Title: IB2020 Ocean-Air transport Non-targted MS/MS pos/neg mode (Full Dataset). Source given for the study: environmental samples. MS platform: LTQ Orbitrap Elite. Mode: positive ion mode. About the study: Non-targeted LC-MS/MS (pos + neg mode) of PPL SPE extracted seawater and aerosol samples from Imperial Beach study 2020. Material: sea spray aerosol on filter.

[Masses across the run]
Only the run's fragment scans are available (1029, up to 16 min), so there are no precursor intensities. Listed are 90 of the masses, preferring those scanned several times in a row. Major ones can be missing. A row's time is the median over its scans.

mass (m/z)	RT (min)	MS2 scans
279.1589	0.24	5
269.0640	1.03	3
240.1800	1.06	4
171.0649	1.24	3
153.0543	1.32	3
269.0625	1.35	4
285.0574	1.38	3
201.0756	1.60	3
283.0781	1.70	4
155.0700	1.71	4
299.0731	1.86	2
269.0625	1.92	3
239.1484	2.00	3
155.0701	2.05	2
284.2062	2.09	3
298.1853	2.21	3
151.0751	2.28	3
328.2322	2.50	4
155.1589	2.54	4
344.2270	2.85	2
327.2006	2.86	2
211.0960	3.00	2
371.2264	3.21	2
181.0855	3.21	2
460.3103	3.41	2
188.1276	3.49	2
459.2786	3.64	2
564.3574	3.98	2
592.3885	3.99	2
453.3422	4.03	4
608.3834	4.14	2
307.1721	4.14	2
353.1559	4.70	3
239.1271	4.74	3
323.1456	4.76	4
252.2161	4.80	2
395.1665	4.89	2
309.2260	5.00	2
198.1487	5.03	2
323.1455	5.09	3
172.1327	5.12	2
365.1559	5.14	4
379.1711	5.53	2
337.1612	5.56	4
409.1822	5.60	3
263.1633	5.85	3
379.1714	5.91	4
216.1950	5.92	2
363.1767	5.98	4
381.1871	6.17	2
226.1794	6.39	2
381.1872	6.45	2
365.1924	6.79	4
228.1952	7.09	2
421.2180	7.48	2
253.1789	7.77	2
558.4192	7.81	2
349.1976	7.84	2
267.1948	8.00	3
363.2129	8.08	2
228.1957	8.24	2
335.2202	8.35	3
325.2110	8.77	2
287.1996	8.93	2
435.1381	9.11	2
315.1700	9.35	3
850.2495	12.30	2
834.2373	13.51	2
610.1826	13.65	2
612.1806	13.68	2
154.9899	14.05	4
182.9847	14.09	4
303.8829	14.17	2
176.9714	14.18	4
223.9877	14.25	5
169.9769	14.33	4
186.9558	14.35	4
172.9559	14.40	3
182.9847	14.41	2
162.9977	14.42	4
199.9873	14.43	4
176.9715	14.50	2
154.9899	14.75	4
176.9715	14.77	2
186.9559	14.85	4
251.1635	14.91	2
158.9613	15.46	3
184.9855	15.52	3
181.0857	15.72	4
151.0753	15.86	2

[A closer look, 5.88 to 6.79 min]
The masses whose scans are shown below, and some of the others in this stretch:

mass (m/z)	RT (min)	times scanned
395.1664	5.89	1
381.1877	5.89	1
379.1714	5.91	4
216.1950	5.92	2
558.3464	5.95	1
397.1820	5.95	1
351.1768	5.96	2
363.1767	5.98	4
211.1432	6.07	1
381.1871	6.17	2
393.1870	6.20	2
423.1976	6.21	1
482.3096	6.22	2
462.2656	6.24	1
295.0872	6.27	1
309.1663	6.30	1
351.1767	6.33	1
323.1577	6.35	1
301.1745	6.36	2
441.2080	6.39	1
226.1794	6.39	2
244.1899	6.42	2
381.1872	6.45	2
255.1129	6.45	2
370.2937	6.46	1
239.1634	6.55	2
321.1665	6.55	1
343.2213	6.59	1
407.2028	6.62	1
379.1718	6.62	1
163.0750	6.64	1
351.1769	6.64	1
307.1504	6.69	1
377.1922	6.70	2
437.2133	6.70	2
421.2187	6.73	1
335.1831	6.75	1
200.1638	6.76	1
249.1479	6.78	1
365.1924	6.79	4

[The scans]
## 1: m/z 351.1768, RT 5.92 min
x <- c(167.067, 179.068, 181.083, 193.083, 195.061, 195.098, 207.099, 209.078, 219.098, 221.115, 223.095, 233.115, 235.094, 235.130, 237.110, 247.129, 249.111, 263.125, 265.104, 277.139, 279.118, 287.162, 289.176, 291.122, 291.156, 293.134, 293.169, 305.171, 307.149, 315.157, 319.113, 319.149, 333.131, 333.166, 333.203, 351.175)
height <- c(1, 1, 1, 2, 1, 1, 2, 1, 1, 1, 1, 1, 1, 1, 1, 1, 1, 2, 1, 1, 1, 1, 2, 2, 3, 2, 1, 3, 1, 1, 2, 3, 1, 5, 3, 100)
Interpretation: Ion formula probably C17H28NaO6+. This scan alone may not settle the call. Confidence 0.88.
Peak formulas, by exact mass:
167.067: C7H12NaO3+
179.068: C8H12NaO3+
181.083: C8H14NaO3+
193.083: C9H14NaO3+
195.061: C8H12NaO4+
195.098: C9H16NaO3+
207.099: C10H16NaO3+
209.078: C9H14NaO4+
219.098: C11H16NaO3+
221.115: C11H18NaO3+
233.115: C12H18NaO3+
235.094: C11H16NaO4+
235.130: C12H20NaO3+
247.129: C13H20NaO3+
249.111: C14H17O4+
263.125: C13H20NaO4+
265.104: C12H18NaO5+
277.139: C14H22NaO4+
289.176: C16H26NaO3+
291.156: C15H24NaO4+
293.134: C14H22NaO5+
305.171: C16H26NaO4+
333.166: C17H26NaO5+
351.175: precursor

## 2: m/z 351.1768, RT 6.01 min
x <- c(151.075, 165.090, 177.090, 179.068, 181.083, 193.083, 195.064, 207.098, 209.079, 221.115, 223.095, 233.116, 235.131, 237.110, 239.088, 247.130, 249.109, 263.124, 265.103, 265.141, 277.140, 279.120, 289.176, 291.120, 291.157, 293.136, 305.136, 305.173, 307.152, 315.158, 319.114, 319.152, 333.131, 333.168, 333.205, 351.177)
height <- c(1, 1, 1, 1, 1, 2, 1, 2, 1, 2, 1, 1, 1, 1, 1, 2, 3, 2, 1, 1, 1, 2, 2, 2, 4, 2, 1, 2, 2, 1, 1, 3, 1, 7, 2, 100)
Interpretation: Ion formula probably C17H28NaO6+. This scan alone may not settle the call. Confidence 0.87.
Peak formulas, by exact mass:
151.075: C9H11O2+
165.090: C10H13O2+
177.090: C11H13O2+
179.068: C8H12NaO3+
181.083: C8H14NaO3+
193.083: C9H14NaO3+
195.064: C10H11O4+
207.098: C10H16NaO3+
221.115: C11H18NaO3+
233.116: C14H17O3+
235.131: C14H19O3+
239.088: C10H16NaO5+
247.130: C13H20NaO3+
249.109: C12H18NaO4+
263.124: C13H20NaO4+
265.103: C12H18NaO5+
265.141: C13H22NaO4+
277.140: C14H22NaO4+
289.176: C16H26NaO3+
291.157: C17H23O4+
351.177: precursor

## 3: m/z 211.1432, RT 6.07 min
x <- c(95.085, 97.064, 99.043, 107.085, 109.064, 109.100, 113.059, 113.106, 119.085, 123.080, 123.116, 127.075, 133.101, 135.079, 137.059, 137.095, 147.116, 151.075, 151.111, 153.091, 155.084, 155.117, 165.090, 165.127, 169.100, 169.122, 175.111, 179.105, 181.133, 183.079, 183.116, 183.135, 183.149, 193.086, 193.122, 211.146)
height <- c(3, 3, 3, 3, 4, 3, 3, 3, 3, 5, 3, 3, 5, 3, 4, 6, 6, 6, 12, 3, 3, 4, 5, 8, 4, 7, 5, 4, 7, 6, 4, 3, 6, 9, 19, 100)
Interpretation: Neutral losses: CO to 183.149, CH2O to 181.133. Small ions: 169.122 C10H17O2+, 165.127 C11H17O+, 153.091 C9H13O2+, 151.111 C10H15O+, 151.075 C9H11O2+, 137.095 C9H13O+, 133.101 C10H13+, 127.075 C7H11O2+, 123.080 C8H11O+, 119.085 C9H11+, 113.059 C6H9O2+, 109.064 C7H9O+, 107.085 C8H11+, 99.043 C5H7O2+, 97.064 C6H9O+, 95.085 C7H11+.

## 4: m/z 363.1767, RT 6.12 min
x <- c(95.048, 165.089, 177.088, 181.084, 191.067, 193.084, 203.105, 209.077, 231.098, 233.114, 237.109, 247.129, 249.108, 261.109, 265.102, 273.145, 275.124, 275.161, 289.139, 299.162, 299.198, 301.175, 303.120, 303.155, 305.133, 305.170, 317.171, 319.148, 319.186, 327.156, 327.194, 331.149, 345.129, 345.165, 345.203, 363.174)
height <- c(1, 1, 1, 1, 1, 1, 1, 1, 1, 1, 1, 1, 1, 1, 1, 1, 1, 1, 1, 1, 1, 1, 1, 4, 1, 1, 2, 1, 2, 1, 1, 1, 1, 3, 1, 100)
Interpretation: Ion C18H28NaO6+, likely [M+Na]+ of C18H28O6; structure open. Confidence 0.78.
Peak formulas, by exact mass:
95.048: C6H7O+
177.088: C9H14NaO2+
191.067: C9H12NaO3+
209.077: C9H14NaO4+
231.098: C12H16NaO3+
233.114: C12H18NaO3+
237.109: C11H18NaO4+
247.129: C13H20NaO3+
249.108: C12H18NaO4+
261.109: C13H18NaO4+
273.145: C15H22NaO3+
275.124: C14H20NaO4+
275.161: C15H24NaO3+
303.120: C15H20NaO5+
303.155: C16H24NaO4+
305.170: C16H26NaO4+
317.171: C17H26NaO4+
331.149: C17H24NaO5+
345.165: C18H26NaO5+
363.174: precursor

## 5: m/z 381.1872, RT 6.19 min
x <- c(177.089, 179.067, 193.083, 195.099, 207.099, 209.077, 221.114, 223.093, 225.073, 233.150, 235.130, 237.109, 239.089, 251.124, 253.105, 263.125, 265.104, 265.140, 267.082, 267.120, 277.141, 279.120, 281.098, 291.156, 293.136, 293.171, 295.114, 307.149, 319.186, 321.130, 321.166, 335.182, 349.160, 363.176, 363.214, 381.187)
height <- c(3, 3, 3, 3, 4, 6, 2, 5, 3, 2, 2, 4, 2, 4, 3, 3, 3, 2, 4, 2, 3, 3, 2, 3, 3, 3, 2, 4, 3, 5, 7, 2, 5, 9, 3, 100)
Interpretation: Ion formula probably C18H30NaO7+. Confidence 0.59.
Peak formulas, by exact mass:
179.067: C8H12NaO3+
193.083: C9H14NaO3+
195.099: C9H16NaO3+
207.099: C10H16NaO3+
209.077: C9H14NaO4+
221.114: C11H18NaO3+
223.093: C10H16NaO4+
225.073: C9H14NaO5+
233.150: C13H22NaO2+
235.130: C12H20NaO3+
237.109: C11H18NaO4+
239.089: C10H16NaO5+
251.124: C12H20NaO4+
263.125: C13H20NaO4+
265.104: C12H18NaO5+
265.140: C13H22NaO4+
267.120: C12H20NaO5+
277.141: C14H22NaO4+
279.120: C13H20NaO5+
281.098: C12H18NaO6+
291.156: C15H24NaO4+
293.171: C15H26NaO4+
295.114: C13H20NaO6+
307.149: C15H24NaO5+
319.186: C17H28NaO4+
321.130: C15H22NaO6+
321.166: C16H26NaO5+
335.182: C17H28NaO5+
363.176: C18H28NaO6+
381.187: precursor

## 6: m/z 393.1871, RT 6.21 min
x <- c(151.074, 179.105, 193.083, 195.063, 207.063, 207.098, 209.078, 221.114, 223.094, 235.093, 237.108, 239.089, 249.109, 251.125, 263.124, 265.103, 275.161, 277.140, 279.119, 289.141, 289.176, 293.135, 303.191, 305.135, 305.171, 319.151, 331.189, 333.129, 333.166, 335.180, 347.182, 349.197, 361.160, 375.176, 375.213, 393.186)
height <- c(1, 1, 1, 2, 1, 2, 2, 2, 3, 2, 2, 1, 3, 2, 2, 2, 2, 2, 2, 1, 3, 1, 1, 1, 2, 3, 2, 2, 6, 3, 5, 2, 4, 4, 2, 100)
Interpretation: Ion formula probably C19H30NaO7+. Confidence 0.56.
Peak formulas, by exact mass:
151.074: C9H11O2+
193.083: C9H14NaO3+
195.063: C8H12NaO4+
207.063: C9H12NaO4+
207.098: C10H16NaO3+
209.078: C9H14NaO4+
221.114: C11H18NaO3+
223.094: C10H16NaO4+
235.093: C11H16NaO4+
237.108: C11H18NaO4+
239.089: C10H16NaO5+
249.109: C12H18NaO4+
251.125: C12H20NaO4+
263.124: C13H20NaO4+
265.103: C12H18NaO5+
275.161: C15H24NaO3+
277.140: C14H22NaO4+
279.119: C13H20NaO5+
289.176: C16H26NaO3+
293.135: C14H22NaO5+
305.135: C15H22NaO5+
305.171: C16H26NaO4+
319.151: C16H24NaO5+
333.129: C16H22NaO6+
333.166: C17H26NaO5+
347.182: C18H28NaO5+
349.197: C18H30NaO5+
361.160: C18H26NaO6+
375.176: C19H28NaO6+
393.186: precursor

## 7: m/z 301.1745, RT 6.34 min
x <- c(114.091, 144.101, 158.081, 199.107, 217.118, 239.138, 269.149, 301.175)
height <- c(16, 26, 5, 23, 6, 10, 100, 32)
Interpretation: Composition C14H25N2O5+; not identified further. Confidence 0.99.
Peak formulas, by exact mass:
114.091: C6H12NO+
144.101: C7H14NO2+
158.081: C7H12NO3+
199.107: C9H15N2O3+
217.118: C9H17N2O4+
239.138: C12H19N2O3+
269.149: C13H21N2O4+
301.175: precursor

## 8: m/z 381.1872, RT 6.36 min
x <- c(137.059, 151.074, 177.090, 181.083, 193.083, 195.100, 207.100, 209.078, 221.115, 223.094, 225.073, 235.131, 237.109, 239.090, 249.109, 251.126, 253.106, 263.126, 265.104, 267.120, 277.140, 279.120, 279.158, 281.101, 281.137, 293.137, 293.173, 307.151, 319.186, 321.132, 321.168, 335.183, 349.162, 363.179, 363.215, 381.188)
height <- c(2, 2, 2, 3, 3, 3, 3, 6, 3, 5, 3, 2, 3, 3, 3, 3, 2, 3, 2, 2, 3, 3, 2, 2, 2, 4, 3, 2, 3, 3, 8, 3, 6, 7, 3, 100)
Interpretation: Ion formula probably C18H30NaO7+. Confidence 0.59.
Peak formulas, by exact mass:
137.059: C8H9O2+
151.074: C9H11O2+
177.090: C11H13O2+
181.083: C8H14NaO3+
193.083: C9H14NaO3+
195.100: C11H15O3+
207.100: C12H15O3+
209.078: C9H14NaO4+
223.094: C10H16NaO4+
225.073: C9H14NaO5+
235.131: C14H19O3+
237.109: C11H18NaO4+
239.090: C12H15O5+
249.109: C12H18NaO4+
251.126: C14H19O4+
253.106: C13H17O5+
265.104: C12H18NaO5+
267.120: C12H20NaO5+
277.140: C14H22NaO4+
279.120: C13H20NaO5+
279.158: C16H23O4+
281.137: C15H21O5+
293.137: C16H21O5+
293.173: C17H25O4+
307.151: C15H24NaO5+
319.186: C17H28NaO4+
321.168: C18H25O5+
349.162: C17H26NaO6+
381.188: precursor

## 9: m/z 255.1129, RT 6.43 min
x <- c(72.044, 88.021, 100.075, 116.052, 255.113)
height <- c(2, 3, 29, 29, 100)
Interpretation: [M+Na]+ of C10H20N2O2S; best candidate, uncertain: diethylcarbamothioyl N,N-diethylcarbamate, CCN(CC)C(=O)OC(=S)N(CC)CC. Confidence 0.57.
Peak formulas, by exact mass:
72.044: C3H6NO+
88.021: C3H6NS+
100.075: C5H10NO+
116.052: C5H10NS+
255.113: precursor

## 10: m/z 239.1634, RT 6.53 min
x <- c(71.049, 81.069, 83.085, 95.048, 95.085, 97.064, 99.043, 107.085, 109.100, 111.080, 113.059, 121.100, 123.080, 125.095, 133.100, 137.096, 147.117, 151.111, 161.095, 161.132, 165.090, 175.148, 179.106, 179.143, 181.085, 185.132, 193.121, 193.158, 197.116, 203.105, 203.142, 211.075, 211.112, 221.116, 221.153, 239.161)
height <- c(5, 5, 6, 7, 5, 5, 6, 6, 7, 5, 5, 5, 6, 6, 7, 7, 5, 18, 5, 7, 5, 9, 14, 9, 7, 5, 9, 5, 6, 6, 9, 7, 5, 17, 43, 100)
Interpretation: Neutral losses: H2O to 221.153, 2 H2O to 203.142, C2H6O to 193.121, CH2O2 + H2O to 175.148. Small ions: 161.132 C12H17+, 151.111 C10H15O+, 147.117 C11H15+, 137.096 C9H13O+, 133.100 C10H13+, 125.095 C8H13O+, 123.080 C8H11O+, 121.100 C9H13+, 113.059 C6H9O2+, 111.080 C7H11O+, 109.100 C8H13+, 107.085 C8H11+, 99.043 C5H7O2+, 97.064 C6H9O+, 95.085 C7H11+, 95.048 C6H7O+, 83.085 C6H11+, 81.069 C6H9+, 71.049 C4H7O+.

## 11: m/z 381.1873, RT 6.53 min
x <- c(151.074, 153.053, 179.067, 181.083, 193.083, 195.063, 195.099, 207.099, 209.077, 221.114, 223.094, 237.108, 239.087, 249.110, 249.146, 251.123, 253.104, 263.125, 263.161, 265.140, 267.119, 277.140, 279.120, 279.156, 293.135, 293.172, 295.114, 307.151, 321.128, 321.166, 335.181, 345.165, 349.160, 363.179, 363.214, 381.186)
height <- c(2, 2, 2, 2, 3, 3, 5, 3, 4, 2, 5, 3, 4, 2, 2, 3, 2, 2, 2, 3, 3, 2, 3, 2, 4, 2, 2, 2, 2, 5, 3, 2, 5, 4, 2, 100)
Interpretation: Ion formula probably C18H30NaO7+. Confidence 0.59.
Peak formulas, by exact mass:
153.053: C8H9O3+
179.067: C8H12NaO3+
181.083: C8H14NaO3+
193.083: C9H14NaO3+
195.063: C8H12NaO4+
195.099: C9H16NaO3+
221.114: C11H18NaO3+
223.094: C10H16NaO4+
237.108: C11H18NaO4+
239.087: C10H16NaO5+
249.146: C13H22NaO3+
253.104: C11H18NaO5+
263.125: C13H20NaO4+
263.161: C14H24NaO3+
265.140: C13H22NaO4+
267.119: C12H20NaO5+
277.140: C14H22NaO4+
279.120: C13H20NaO5+
279.156: C14H24NaO4+
293.135: C14H22NaO5+
295.114: C13H20NaO6+
307.151: C15H24NaO5+
321.166: C16H26NaO5+
335.181: C17H28NaO5+
349.160: C17H26NaO6+
381.186: precursor

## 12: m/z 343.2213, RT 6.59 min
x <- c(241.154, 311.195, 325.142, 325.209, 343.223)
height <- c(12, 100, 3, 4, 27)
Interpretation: Ion formula probably C17H31N2O5+. Confidence 0.79.
Peak formulas, by exact mass:
241.154: C12H21N2O3+
311.195: C16H27N2O4+
343.223: precursor

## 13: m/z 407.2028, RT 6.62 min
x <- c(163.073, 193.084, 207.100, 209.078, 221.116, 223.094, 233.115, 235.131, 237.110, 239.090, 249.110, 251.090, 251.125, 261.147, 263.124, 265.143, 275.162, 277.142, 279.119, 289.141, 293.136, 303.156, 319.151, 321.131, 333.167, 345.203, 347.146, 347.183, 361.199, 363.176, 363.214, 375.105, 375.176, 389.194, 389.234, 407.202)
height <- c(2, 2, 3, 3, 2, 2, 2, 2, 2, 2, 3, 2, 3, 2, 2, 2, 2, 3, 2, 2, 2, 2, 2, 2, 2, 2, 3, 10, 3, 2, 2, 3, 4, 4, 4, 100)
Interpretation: Ion C20H32NaO7+, likely [M+Na]+ of C20H32O7; structure open. Confidence 0.78.
Peak formulas, by exact mass:
163.073: C8H12NaO2+
207.100: C12H15O3+
209.078: C9H14NaO4+
221.116: C13H17O3+
223.094: C10H16NaO4+
235.131: C14H19O3+
237.110: C11H18NaO4+
239.090: C12H15O5+
251.090: C13H15O5+
251.125: C12H20NaO4+
261.147: C16H21O3+
263.124: C13H20NaO4+
265.143: C15H21O4+
277.142: C16H21O4+
279.119: C13H20NaO5+
293.136: C16H21O5+
303.156: C16H24NaO4+
319.151: C16H24NaO5+
333.167: C17H26NaO5+
345.203: C19H30NaO4+
347.146: C17H24NaO6+
347.183: C20H27O5+
363.176: C18H28NaO6+
363.214: C19H32NaO5+
375.176: C19H28NaO6+
407.202: precursor

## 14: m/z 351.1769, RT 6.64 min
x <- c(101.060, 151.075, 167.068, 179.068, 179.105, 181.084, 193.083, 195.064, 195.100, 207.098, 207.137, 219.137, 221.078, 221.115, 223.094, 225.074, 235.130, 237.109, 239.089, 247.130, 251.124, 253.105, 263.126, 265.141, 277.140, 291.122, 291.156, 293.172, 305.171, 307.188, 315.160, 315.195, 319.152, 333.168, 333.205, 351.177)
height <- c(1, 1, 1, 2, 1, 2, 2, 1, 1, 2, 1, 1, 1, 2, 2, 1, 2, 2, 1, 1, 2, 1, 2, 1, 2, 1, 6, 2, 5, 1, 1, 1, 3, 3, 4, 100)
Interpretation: Ion formula probably C17H28NaO6+. This scan alone may not settle the call. Confidence 0.81.
Peak formulas, by exact mass:
101.060: C5H9O2+
151.075: C9H11O2+
179.068: C8H12NaO3+
179.105: C11H15O2+
181.084: C8H14NaO3+
193.083: C9H14NaO3+
195.064: C10H11O4+
195.100: C11H15O3+
207.098: C10H16NaO3+
207.137: C13H19O2+
219.137: C14H19O2+
221.078: C10H14NaO4+
225.074: C11H13O5+
235.130: C12H20NaO3+
237.109: C11H18NaO4+
239.089: C10H16NaO5+
247.130: C13H20NaO3+
251.124: C12H20NaO4+
263.126: C15H19O4+
277.140: C14H22NaO4+
291.156: C15H24NaO4+
293.172: C15H26NaO4+
305.171: C16H26NaO4+
307.188: C16H28NaO4+
351.177: precursor

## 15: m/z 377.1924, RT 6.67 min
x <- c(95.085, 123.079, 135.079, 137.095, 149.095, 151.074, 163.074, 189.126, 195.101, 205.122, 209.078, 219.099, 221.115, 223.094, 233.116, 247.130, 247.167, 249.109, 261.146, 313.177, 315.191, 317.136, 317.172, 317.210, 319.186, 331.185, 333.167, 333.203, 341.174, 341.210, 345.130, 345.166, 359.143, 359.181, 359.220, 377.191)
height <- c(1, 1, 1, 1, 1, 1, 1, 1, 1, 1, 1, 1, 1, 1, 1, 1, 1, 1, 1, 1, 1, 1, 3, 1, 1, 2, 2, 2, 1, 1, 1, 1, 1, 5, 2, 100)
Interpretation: Ion formula probably C19H30NaO6+. Confidence 0.59.
Peak formulas, by exact mass:
95.085: C7H11+
123.079: C8H11O+
135.079: C9H11O+
137.095: C9H13O+
149.095: C10H13O+
151.074: C9H11O2+
163.074: C10H11O2+
189.126: C13H17O+
195.101: C11H15O3+
205.122: C13H17O2+
209.078: C9H14NaO4+
219.099: C11H16NaO3+
223.094: C10H16NaO4+
233.116: C14H17O3+
247.130: C13H20NaO3+
247.167: C16H23O2+
249.109: C12H18NaO4+
313.177: C18H26NaO3+
315.191: C18H28NaO3+
317.136: C16H22NaO5+
317.172: C17H26NaO4+
319.186: C17H28NaO4+
333.167: C17H26NaO5+
333.203: C18H30NaO4+
345.166: C18H26NaO5+
359.181: C19H28NaO5+
377.191: precursor

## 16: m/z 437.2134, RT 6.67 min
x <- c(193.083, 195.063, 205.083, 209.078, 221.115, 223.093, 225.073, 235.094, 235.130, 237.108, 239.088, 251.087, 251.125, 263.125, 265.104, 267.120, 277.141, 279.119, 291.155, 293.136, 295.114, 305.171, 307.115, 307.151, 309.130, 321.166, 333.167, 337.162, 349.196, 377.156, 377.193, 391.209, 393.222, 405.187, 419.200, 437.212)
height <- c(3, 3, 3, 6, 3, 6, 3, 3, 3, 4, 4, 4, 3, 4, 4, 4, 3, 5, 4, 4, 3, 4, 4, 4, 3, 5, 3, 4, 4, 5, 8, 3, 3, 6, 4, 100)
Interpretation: Ion formula probably C21H34NaO8+. Confidence 0.59.
Peak formulas, by exact mass:
193.083: C9H14NaO3+
195.063: C8H12NaO4+
205.083: C10H14NaO3+
209.078: C9H14NaO4+
221.115: C11H18NaO3+
223.093: C10H16NaO4+
225.073: C9H14NaO5+
235.094: C11H16NaO4+
235.130: C12H20NaO3+
237.108: C11H18NaO4+
239.088: C10H16NaO5+
251.087: C11H16NaO5+
251.125: C12H20NaO4+
263.125: C13H20NaO4+
265.104: C12H18NaO5+
267.120: C12H20NaO5+
277.141: C14H22NaO4+
279.119: C13H20NaO5+
291.155: C15H24NaO4+
293.136: C14H22NaO5+
295.114: C13H20NaO6+
305.171: C16H26NaO4+
307.151: C15H24NaO5+
309.130: C14H22NaO6+
321.166: C16H26NaO5+
333.167: C17H26NaO5+
337.162: C18H25O6+
349.196: C18H30NaO5+
377.156: C18H26NaO7+
377.193: C19H30NaO6+
391.209: C20H32NaO6+
393.222: C20H34NaO6+
405.187: C20H30NaO7+
437.212: precursor

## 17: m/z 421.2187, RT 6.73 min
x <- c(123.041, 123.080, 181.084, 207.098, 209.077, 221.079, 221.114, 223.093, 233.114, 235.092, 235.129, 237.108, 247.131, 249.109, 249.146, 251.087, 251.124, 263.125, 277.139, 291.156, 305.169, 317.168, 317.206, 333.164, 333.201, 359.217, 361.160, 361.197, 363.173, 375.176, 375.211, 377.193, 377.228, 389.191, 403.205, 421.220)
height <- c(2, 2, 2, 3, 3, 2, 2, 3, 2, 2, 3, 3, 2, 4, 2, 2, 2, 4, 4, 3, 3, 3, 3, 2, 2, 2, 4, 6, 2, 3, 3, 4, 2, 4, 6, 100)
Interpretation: Ion formula probably C21H34NaO7+. Confidence 0.82.
Peak formulas, by exact mass:
123.041: C5H8NaO2+
123.080: C8H11O+
181.084: C8H14NaO3+
207.098: C10H16NaO3+
209.077: C9H14NaO4+
221.079: C12H13O4+
221.114: C11H18NaO3+
223.093: C10H16NaO4+
233.114: C12H18NaO3+
235.129: C12H20NaO3+
237.108: C11H18NaO4+
249.109: C12H18NaO4+
249.146: C13H22NaO3+
251.124: C12H20NaO4+
263.125: C13H20NaO4+
277.139: C14H22NaO4+
291.156: C15H24NaO4+
359.217: C20H32NaO4+
361.160: C18H26NaO6+
361.197: C19H30NaO5+
375.176: C19H28NaO6+
377.193: C19H30NaO6+
377.228: C20H34NaO5+
389.191: C20H30NaO6+
421.220: precursor

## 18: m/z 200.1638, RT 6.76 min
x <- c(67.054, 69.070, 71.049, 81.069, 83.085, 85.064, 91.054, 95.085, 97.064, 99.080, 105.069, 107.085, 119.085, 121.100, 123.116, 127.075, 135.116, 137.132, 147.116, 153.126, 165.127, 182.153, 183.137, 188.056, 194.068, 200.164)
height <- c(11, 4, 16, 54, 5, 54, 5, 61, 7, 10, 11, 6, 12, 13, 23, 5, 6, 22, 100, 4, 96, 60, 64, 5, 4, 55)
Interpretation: Composition C11H22NO2+; not identified further. Confidence 0.96.
Peak formulas, by exact mass:
67.054: C5H7+
69.070: C5H9+
71.049: C4H7O+
81.069: C6H9+
83.085: C6H11+
85.064: C5H9O+
91.054: C7H7+
95.085: C7H11+
97.064: C6H9O+
99.080: C6H11O+
105.069: C8H9+
107.085: C8H11+
119.085: C9H11+
121.100: C9H13+
123.116: C9H15+
127.075: C7H11O2+
135.116: C10H15+
137.132: C10H17+
147.116: C11H15+
153.126: C10H17O+
165.127: C11H17O+
182.153: C11H20NO+
183.137: C11H19O2+
200.164: precursor

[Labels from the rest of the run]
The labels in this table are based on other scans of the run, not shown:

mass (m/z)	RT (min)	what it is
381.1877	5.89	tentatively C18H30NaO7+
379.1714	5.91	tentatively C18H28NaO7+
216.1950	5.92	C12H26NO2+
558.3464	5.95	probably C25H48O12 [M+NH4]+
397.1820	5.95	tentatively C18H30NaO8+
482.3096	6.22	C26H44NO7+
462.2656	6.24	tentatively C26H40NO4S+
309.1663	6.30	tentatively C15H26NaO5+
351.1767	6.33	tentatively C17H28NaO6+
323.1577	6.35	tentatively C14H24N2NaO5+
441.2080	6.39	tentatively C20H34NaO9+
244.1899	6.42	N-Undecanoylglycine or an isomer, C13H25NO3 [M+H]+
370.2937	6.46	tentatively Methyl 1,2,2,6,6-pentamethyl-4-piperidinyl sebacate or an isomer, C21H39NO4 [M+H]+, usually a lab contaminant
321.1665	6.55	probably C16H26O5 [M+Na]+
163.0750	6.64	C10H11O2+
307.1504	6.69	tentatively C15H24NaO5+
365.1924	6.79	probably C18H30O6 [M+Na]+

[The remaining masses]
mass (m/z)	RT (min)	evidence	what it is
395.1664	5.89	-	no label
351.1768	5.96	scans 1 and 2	tentatively C17H28NaO6+
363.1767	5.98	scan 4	probably C18H28O6 [M+Na]+
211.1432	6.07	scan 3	no label
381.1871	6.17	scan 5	tentatively C18H30NaO7+
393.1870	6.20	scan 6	tentatively C19H30NaO7+
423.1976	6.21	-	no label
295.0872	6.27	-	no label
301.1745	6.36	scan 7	C14H25N2O5+
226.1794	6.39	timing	probably [M+H-H2O]+ of the molecule that gives 244.1899 (N-Undecanoylglycine or an isomer)
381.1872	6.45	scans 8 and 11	tentatively C18H30NaO7+
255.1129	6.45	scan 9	tentatively diethylcarbamothioyl N,N-diethylcarbamate, C10H20N2O2S [M+Na]+
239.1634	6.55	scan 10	no label
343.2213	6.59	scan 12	tentatively C17H31N2O5+
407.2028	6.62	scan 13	probably C20H32O7 [M+Na]+
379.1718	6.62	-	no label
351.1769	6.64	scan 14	tentatively C17H28NaO6+
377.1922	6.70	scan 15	tentatively C19H30NaO6+
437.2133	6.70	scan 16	tentatively C21H34NaO8+
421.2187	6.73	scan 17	tentatively C21H34NaO7+
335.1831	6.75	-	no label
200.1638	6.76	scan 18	C11H22NO2+
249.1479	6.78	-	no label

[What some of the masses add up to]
- At 6.42 min, 2 masses probably come from one molecule, N-Undecanoylglycine or an isomer (C13H25NO3): 244.1899 [M+H]+ and 226.1794 [M+H-H2O]+.